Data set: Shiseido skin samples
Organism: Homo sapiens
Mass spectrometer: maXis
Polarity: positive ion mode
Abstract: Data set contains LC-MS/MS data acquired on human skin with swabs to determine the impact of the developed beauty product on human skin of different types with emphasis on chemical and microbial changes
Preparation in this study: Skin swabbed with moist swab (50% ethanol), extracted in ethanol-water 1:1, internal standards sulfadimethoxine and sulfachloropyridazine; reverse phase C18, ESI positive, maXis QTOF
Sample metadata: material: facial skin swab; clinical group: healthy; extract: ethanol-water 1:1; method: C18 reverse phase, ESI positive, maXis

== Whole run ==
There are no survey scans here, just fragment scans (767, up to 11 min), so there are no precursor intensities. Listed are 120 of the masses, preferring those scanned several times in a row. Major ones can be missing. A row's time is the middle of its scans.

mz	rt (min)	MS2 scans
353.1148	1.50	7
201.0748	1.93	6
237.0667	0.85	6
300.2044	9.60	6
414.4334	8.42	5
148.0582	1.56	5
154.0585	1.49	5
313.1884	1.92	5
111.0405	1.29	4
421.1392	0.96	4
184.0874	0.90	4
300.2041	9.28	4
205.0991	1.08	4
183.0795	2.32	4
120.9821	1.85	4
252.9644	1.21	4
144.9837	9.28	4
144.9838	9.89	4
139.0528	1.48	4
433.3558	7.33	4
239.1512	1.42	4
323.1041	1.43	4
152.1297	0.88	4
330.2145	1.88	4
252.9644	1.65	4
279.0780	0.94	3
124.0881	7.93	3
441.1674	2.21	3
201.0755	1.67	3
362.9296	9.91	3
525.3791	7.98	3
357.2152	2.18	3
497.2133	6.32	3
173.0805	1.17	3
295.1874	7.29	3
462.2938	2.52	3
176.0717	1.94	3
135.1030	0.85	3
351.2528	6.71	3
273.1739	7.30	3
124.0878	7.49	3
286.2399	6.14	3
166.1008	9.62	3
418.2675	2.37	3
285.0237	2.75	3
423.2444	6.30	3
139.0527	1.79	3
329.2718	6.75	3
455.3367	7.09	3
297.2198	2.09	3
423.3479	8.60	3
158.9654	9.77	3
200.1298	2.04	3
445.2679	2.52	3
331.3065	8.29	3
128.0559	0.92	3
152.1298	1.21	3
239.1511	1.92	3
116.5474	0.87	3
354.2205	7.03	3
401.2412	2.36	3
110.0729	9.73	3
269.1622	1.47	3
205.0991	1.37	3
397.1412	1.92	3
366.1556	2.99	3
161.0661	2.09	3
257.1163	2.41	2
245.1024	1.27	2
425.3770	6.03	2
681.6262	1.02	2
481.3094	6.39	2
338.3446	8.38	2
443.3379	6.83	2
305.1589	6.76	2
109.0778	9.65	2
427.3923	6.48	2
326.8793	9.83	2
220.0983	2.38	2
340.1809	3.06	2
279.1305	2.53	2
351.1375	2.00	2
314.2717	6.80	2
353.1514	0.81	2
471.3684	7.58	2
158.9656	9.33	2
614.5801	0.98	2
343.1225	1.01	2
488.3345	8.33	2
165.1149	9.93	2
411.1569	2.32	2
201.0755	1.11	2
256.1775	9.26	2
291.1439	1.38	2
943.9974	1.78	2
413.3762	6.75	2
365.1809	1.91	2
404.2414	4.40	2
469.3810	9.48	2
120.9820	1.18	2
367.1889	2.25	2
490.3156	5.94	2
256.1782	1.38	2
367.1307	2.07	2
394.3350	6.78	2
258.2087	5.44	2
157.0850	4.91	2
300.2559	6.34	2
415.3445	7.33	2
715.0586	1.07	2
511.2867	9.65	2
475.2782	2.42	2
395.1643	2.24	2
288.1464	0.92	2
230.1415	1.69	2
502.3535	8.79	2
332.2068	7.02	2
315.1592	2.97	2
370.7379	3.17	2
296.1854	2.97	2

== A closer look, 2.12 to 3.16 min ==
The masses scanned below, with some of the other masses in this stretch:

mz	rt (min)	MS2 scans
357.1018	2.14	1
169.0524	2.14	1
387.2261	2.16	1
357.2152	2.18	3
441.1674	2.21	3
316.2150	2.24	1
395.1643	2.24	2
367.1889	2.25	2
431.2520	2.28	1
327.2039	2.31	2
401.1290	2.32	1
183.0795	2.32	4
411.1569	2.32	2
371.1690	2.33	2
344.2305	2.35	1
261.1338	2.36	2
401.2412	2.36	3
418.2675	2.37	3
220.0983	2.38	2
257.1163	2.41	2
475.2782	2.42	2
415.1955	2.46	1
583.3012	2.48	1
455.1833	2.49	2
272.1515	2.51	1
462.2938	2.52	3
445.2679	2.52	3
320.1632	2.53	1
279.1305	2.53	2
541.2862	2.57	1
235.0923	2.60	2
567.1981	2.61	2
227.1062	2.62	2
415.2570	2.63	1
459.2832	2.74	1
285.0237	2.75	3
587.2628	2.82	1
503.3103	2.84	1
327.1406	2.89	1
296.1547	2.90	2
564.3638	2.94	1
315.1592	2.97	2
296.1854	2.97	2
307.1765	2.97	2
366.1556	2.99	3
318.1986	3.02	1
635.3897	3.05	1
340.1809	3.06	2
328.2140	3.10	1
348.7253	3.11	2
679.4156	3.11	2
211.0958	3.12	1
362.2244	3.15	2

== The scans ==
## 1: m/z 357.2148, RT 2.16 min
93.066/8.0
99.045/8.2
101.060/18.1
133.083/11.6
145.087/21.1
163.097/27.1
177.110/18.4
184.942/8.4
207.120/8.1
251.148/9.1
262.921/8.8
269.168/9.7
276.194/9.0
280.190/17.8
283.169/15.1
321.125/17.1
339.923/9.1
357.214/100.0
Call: Best ion formula, uncertain: C15H33O9+. A better scan would help confirm this.

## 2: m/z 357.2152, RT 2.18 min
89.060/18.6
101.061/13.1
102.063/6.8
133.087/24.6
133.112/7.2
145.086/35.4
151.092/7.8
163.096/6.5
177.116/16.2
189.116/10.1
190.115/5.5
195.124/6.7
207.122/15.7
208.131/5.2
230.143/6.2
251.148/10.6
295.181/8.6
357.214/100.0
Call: Ion C15H33O9+, likely [M+H]+ of C15H32O9; structure open. A better scan would help confirm this.
Ranked candidates for C15H32O9 [M+H]+:
0.16 OCCOCCOCC(COCCOCCO)OCCOCCO
0.12 1,3-bis[2-[2-(2-hydroxyethoxy)ethoxy]ethoxy]propan-2-ol, OCCOCCOCCOCC(O)COCCOCCOCCO
0.07 OCCOCCOCC(COCCO)(COCCO)COCCO
0.03 OCCOCCOCCOCCOCCOCCOCC(O)CO
0.03 COC(O)COCCOCCOCCOCCOCCOCCO
0.59 not listed
Annotated peaks:
89.060 C4H9O2+
101.061 C5H9O2+
133.087 C6H13O3+
145.086 C7H13O3+
163.096 C7H15O4+ (C8H18O5 lost)
195.124 C8H19O5+ (C7H14O4 lost)
207.122 C9H19O5+ (C6H14O4 lost)
251.148 C11H23O6+ (C4H10O3 lost)
357.214 C15H33O9+ (precursor)

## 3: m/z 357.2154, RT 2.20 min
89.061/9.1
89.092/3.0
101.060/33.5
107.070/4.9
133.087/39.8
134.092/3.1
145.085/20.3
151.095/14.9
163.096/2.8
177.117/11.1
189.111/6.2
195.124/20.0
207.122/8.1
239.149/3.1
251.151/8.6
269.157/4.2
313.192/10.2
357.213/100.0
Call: Ion C15H33O9+, likely [M+H]+ of C15H32O9; structure open.
Annotated peaks:
89.061 C4H9O2+
101.060 C5H9O2+
107.070 C4H11O3+
133.087 C6H13O3+
145.085 C7H13O3+
151.095 C6H15O4+
163.096 C7H15O4+ (C8H18O5 lost)
189.111 C9H17O4+
195.124 C8H19O5+ (C7H14O4 lost)
207.122 C9H19O5+ (C6H14O4 lost)
239.149 C10H23O6+ (C5H10O3 lost)
251.151 C11H23O6+ (C4H10O3 lost)
269.157 C11H25O7+ (C4H8O2 lost)
357.213 C15H33O9+ (precursor)

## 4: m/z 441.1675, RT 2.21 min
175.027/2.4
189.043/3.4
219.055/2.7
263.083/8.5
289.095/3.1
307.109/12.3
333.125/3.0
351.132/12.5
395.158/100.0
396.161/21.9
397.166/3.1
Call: Ranked ion formulas (unconfirmed): C23H25N2O7+ 0.52. If right, neutral C23H24N2O7, [M+H]+. If C23H25N2O7+: fragments: 395.158 C22H23N2O5+, 351.132 C20H19N2O4+, 307.109 C18H15N2O3+, 263.083 C16H11N2O2+. Precursor loses CH2O2 to 395.158.

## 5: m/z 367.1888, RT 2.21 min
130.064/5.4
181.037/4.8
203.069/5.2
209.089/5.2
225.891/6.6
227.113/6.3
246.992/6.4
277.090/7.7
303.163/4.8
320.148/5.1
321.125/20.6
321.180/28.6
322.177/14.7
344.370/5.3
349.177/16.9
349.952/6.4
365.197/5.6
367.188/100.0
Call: Precursor loses H2O to 349.177, CH2O2 to 321.180.

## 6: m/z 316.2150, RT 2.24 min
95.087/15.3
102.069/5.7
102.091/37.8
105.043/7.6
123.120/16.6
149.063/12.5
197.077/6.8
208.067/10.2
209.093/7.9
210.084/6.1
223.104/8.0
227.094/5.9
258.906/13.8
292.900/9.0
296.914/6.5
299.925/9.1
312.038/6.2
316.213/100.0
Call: Best ion formula, uncertain: C16H30NO5+. A better scan would help confirm this.

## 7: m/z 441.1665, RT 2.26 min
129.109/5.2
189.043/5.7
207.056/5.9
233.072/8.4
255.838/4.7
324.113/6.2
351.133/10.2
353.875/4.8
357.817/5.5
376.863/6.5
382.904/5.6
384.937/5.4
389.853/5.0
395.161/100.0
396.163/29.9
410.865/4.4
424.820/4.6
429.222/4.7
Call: Precursor loses CH2O2 to 395.161.

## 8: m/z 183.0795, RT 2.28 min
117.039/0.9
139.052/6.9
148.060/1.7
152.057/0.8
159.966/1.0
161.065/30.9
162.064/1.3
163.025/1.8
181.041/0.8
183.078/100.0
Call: Likely inorganic or metal-containing ion. A better scan would help confirm this.

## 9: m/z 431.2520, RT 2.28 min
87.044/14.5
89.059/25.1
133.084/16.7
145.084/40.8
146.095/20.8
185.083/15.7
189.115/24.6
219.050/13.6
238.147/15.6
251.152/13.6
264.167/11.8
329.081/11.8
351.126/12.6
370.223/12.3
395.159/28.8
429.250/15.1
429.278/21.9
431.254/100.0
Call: Small ions: 89.059 C4H9O2+, 87.044 C4H7O2+.

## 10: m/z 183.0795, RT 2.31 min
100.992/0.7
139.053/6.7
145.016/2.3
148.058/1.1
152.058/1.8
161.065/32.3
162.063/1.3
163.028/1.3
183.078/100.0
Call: Likely inorganic or metal-containing ion. A better scan would help confirm this.

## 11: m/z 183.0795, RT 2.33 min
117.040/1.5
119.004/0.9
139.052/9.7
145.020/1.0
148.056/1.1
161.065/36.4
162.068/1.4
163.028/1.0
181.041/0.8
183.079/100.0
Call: Likely inorganic or metal-containing ion. A better scan would help confirm this.

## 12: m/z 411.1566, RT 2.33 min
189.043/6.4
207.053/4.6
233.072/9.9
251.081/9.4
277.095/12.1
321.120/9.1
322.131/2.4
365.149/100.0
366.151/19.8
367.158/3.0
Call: Ranked ion formulas (unconfirmed): C22H23N2O6+ 0.70; C19H27N2O6S+ 0.12. If right, neutral C22H22N2O6, [M+H]+. If C22H23N2O6+: assigned ions: 365.149 C21H21N2O4+, 277.095 C17H13N2O2+, 251.081 C15H11N2O2+, 233.072 C15H9N2O+. Precursor loses CH2O2 to 365.149.

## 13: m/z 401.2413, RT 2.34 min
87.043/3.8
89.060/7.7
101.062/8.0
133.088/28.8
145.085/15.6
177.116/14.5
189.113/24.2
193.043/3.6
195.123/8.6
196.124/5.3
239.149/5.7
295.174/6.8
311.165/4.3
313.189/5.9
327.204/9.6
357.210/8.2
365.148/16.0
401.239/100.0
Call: Ion C17H37O10+, likely [M+H]+ of C17H36O10; structure open. A better scan would help confirm this.
Annotated peaks:
87.043 C4H7O2+
89.060 C4H9O2+
133.088 C6H13O3+
145.085 C7H13O3+
189.113 C9H17O4+
195.123 C8H19O5+
239.149 C10H23O6+ (C7H14O4 lost)
295.174 C13H27O7+ (C4H10O3 lost)
313.189 C13H29O8+ (C4H8O2 lost)
327.204 C14H31O8+ (C3H6O2 lost)
357.210 C15H33O9+ (C2H4O lost)
401.239 C17H37O10+ (precursor)

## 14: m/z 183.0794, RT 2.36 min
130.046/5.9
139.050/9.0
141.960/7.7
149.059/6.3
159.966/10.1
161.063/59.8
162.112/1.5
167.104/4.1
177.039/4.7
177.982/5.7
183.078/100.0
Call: Likely inorganic or metal-containing ion. A better scan would help confirm this.

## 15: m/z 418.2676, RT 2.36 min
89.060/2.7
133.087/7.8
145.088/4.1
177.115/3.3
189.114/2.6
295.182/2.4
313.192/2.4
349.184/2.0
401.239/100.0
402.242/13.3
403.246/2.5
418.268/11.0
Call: Appears at about the same time as scan 13, and the two masses fit one molecule, C17H36O10, as [M+H]+ there and [M+NH4]+ here. That would make the ion C17H40NO10+.
Ranked candidates for C17H36O10 [M+NH4]+:
0.06 OCCOCCOCCOCCOCC(O)COCCOCCOCCO (in silico)
0.05 OCCOCCOCCOCCOCCOCC(O)COCCOCCO (in silico)
0.89 not listed
Annotated peaks:
133.087 C6H13O3+
401.239 C17H37O10+ (NH3 lost)
418.268 C17H40NO10+ (precursor)

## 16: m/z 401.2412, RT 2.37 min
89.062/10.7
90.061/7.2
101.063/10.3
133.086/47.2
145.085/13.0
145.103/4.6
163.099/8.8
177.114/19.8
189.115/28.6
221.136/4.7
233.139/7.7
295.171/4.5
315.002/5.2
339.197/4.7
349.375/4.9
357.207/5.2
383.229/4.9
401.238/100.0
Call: Best ion formula, uncertain: C17H37O10+.

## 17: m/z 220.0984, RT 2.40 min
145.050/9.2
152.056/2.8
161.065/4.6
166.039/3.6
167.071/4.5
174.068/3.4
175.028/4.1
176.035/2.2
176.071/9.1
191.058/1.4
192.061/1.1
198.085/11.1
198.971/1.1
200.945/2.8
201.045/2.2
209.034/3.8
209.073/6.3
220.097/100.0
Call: Best ion formula, uncertain: C12H14NO3+. A better scan would help confirm this.

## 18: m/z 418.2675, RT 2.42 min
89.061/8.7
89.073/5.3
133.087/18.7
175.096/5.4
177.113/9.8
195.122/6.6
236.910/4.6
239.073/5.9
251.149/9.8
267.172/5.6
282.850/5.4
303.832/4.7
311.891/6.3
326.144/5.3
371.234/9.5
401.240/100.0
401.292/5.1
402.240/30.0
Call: Appears at about the same time as scan 13, and together they fit one molecule, C17H36O10, as [M+H]+ there and [M+NH4]+ here. So this ion is probably C17H40NO10+.
Annotated peaks:
89.061 C4H9O2+
133.087 C6H13O3+
175.096 C8H15O4+
177.113 C8H17O4+
195.122 C8H19O5+
401.240 C17H37O10+ (NH3 lost)

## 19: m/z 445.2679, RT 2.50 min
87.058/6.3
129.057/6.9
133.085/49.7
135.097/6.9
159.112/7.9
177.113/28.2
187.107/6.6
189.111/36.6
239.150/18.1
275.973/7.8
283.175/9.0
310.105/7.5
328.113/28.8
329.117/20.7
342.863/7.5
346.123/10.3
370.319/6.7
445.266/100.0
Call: Best ion formula, uncertain: C19H41O11+. A better scan would help confirm this.

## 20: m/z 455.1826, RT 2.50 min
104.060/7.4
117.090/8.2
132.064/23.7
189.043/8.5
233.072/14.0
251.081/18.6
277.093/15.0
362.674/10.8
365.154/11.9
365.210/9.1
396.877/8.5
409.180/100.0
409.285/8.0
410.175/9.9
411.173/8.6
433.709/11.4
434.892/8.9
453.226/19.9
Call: Ranked ion formulas (unconfirmed): C24H27N2O7+ 0.46. Precursor loses CH2O2 to 409.180. Small ions: 132.064 C5H10NO3+.

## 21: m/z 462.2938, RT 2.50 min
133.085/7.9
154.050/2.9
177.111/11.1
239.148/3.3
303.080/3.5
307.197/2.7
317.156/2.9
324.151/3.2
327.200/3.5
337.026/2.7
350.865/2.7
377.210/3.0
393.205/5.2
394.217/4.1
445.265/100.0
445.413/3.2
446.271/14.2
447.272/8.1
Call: Ion C19H44NO11+, likely [M+NH4]+ of C19H40O11; structure open.
Ranked candidates for C19H40O11 [M+NH4]+:
0.09 OCCOCCOCCOCCOCCOCC(O)COCCOCCOCCO (in silico)
0.07 OCCOCCOCCOCCOCC(O)COCCOCCOCCOCCO (in silico)
0.84 not listed
Annotated peaks:
133.085 C6H13O3+
177.111 C8H17O4+
445.265 C19H41O11+ (NH3 lost)

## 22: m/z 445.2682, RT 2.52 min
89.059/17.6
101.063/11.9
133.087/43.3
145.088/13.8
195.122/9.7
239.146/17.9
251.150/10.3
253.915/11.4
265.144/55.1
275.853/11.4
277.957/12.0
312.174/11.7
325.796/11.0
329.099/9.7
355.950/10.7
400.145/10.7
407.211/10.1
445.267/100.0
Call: Elutes with scan 21, and the two masses fit one molecule, C19H40O11, as [M+NH4]+ there and [M+H]+ here. That would make the ion C19H41O11+.

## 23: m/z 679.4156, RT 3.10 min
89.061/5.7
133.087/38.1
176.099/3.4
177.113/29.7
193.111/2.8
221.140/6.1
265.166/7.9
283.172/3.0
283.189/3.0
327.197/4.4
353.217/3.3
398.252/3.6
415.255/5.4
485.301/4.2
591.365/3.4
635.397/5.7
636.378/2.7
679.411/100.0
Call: [M+H]+ of C30H62O16, probably HO-PEG15-OH, OCCOCCOCCOCCOCCOCCOCCOCCOCCOCCOCCOCCOCCOCCOCCO.
Ranked candidates for C30H62O16 [M+H]+:
0.79 HO-PEG15-OH, OCCOCCOCCOCCOCCOCCOCCOCCOCCOCCOCCOCCOCCOCCOCCO
0.21 not listed
Annotated peaks:
89.061 C4H9O2+
133.087 C6H13O3+
177.113 C8H17O4+
221.140 C10H21O5+
265.166 C12H25O6+
283.172 C19H23O2+
283.189 C16H27O4+
327.197 C21H27O3+
353.217 C16H33O8+
415.255 C18H39O10+
485.301 C22H45O11+ (C8H18O5 lost)
591.365 C26H55O14+ (C4H8O2 lost)
679.411 C30H63O16+ (precursor)

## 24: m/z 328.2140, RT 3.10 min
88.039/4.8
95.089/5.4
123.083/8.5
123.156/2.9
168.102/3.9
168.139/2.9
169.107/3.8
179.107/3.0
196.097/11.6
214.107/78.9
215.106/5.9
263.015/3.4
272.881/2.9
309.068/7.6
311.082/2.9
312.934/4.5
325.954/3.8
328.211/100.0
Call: Ranked ion formulas (unconfirmed): C17H30NO5+ 0.13. Small ions: 88.039 C3H6NO2+.

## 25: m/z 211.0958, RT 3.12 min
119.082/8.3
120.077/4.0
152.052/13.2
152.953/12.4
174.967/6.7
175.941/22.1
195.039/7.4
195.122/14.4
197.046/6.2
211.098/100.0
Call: Best ion formula, uncertain: C11H15O4+. A better scan would help confirm this.

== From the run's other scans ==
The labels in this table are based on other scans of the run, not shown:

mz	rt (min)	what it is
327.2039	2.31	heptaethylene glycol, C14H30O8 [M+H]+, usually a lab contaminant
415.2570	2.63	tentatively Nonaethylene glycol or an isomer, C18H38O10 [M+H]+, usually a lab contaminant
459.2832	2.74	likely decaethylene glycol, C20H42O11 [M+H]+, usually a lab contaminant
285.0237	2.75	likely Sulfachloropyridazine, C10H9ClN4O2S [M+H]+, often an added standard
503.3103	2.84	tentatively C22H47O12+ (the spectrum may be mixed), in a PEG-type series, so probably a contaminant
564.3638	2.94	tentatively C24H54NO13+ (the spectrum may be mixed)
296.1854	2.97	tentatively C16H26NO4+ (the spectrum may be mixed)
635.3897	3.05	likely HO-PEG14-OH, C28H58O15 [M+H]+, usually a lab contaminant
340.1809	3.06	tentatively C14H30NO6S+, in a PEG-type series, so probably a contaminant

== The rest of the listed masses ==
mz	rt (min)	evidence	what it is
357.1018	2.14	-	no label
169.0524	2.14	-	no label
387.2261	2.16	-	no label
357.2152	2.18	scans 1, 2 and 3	probably C15H32O9 [M+H]+
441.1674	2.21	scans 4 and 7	no label
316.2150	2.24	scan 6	tentatively C16H30NO5+
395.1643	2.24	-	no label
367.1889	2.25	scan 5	no label
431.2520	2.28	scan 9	no label
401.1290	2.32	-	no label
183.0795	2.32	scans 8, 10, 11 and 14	probably an inorganic or metal-containing ion, in a PEG-type series, so probably a contaminant
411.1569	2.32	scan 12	no label
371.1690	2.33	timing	probably [M+2Na-H]+ of the molecule that gives 327.2039 (heptaethylene glycol), usually a lab contaminant
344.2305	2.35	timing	probably [M+NH4]+ of the molecule that gives 327.2039 (heptaethylene glycol), usually a lab contaminant
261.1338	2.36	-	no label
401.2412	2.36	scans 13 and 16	probably C17H36O10 [M+H]+
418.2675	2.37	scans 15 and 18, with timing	probably [M+NH4]+ of the molecule that gives 401.2412 (C17H36O10)
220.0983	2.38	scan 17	tentatively C12H14NO3+
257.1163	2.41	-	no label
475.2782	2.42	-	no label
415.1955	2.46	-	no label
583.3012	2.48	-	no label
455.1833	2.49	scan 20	no label
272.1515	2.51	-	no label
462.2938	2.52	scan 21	probably C19H40O11 [M+NH4]+
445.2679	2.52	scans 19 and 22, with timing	probably [M+H]+ of the molecule that gives 462.2938 (C19H40O11)
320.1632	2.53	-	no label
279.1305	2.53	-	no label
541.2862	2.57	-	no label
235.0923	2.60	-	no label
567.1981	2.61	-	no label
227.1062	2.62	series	likely a PEG-type polymer or detergent, in a series 44.026 Da apart in neutral mass
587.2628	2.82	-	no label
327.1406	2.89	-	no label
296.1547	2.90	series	likely a PEG-type polymer or detergent, in a series 44.026 Da apart in neutral mass
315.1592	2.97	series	likely a PEG-type polymer or detergent, in a series 44.026 Da apart in neutral mass
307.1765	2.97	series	likely a PEG-type polymer or detergent, in a series 44.026 Da apart in neutral mass
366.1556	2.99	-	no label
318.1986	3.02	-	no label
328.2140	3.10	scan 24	no label
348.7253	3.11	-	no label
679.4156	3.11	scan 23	likely HO-PEG15-OH, C30H62O16 [M+H]+, usually a lab contaminant
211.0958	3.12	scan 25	tentatively C11H15O4+
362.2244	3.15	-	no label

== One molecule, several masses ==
- At 2.31 min, 3 masses probably come from one molecule, heptaethylene glycol (C14H30O8), usually a lab contaminant: 327.2039 [M+H]+, 344.2305 [M+NH4]+ and 371.1690 [M+2Na-H]+.
- At 2.36 min, 2 masses probably come from one molecule, C17H36O10: 401.2412 [M+H]+ and 418.2675 [M+NH4]+.
- At 2.52 min, 2 masses probably come from one molecule, C19H40O11: 462.2938 [M+NH4]+ and 445.2679 [M+H]+.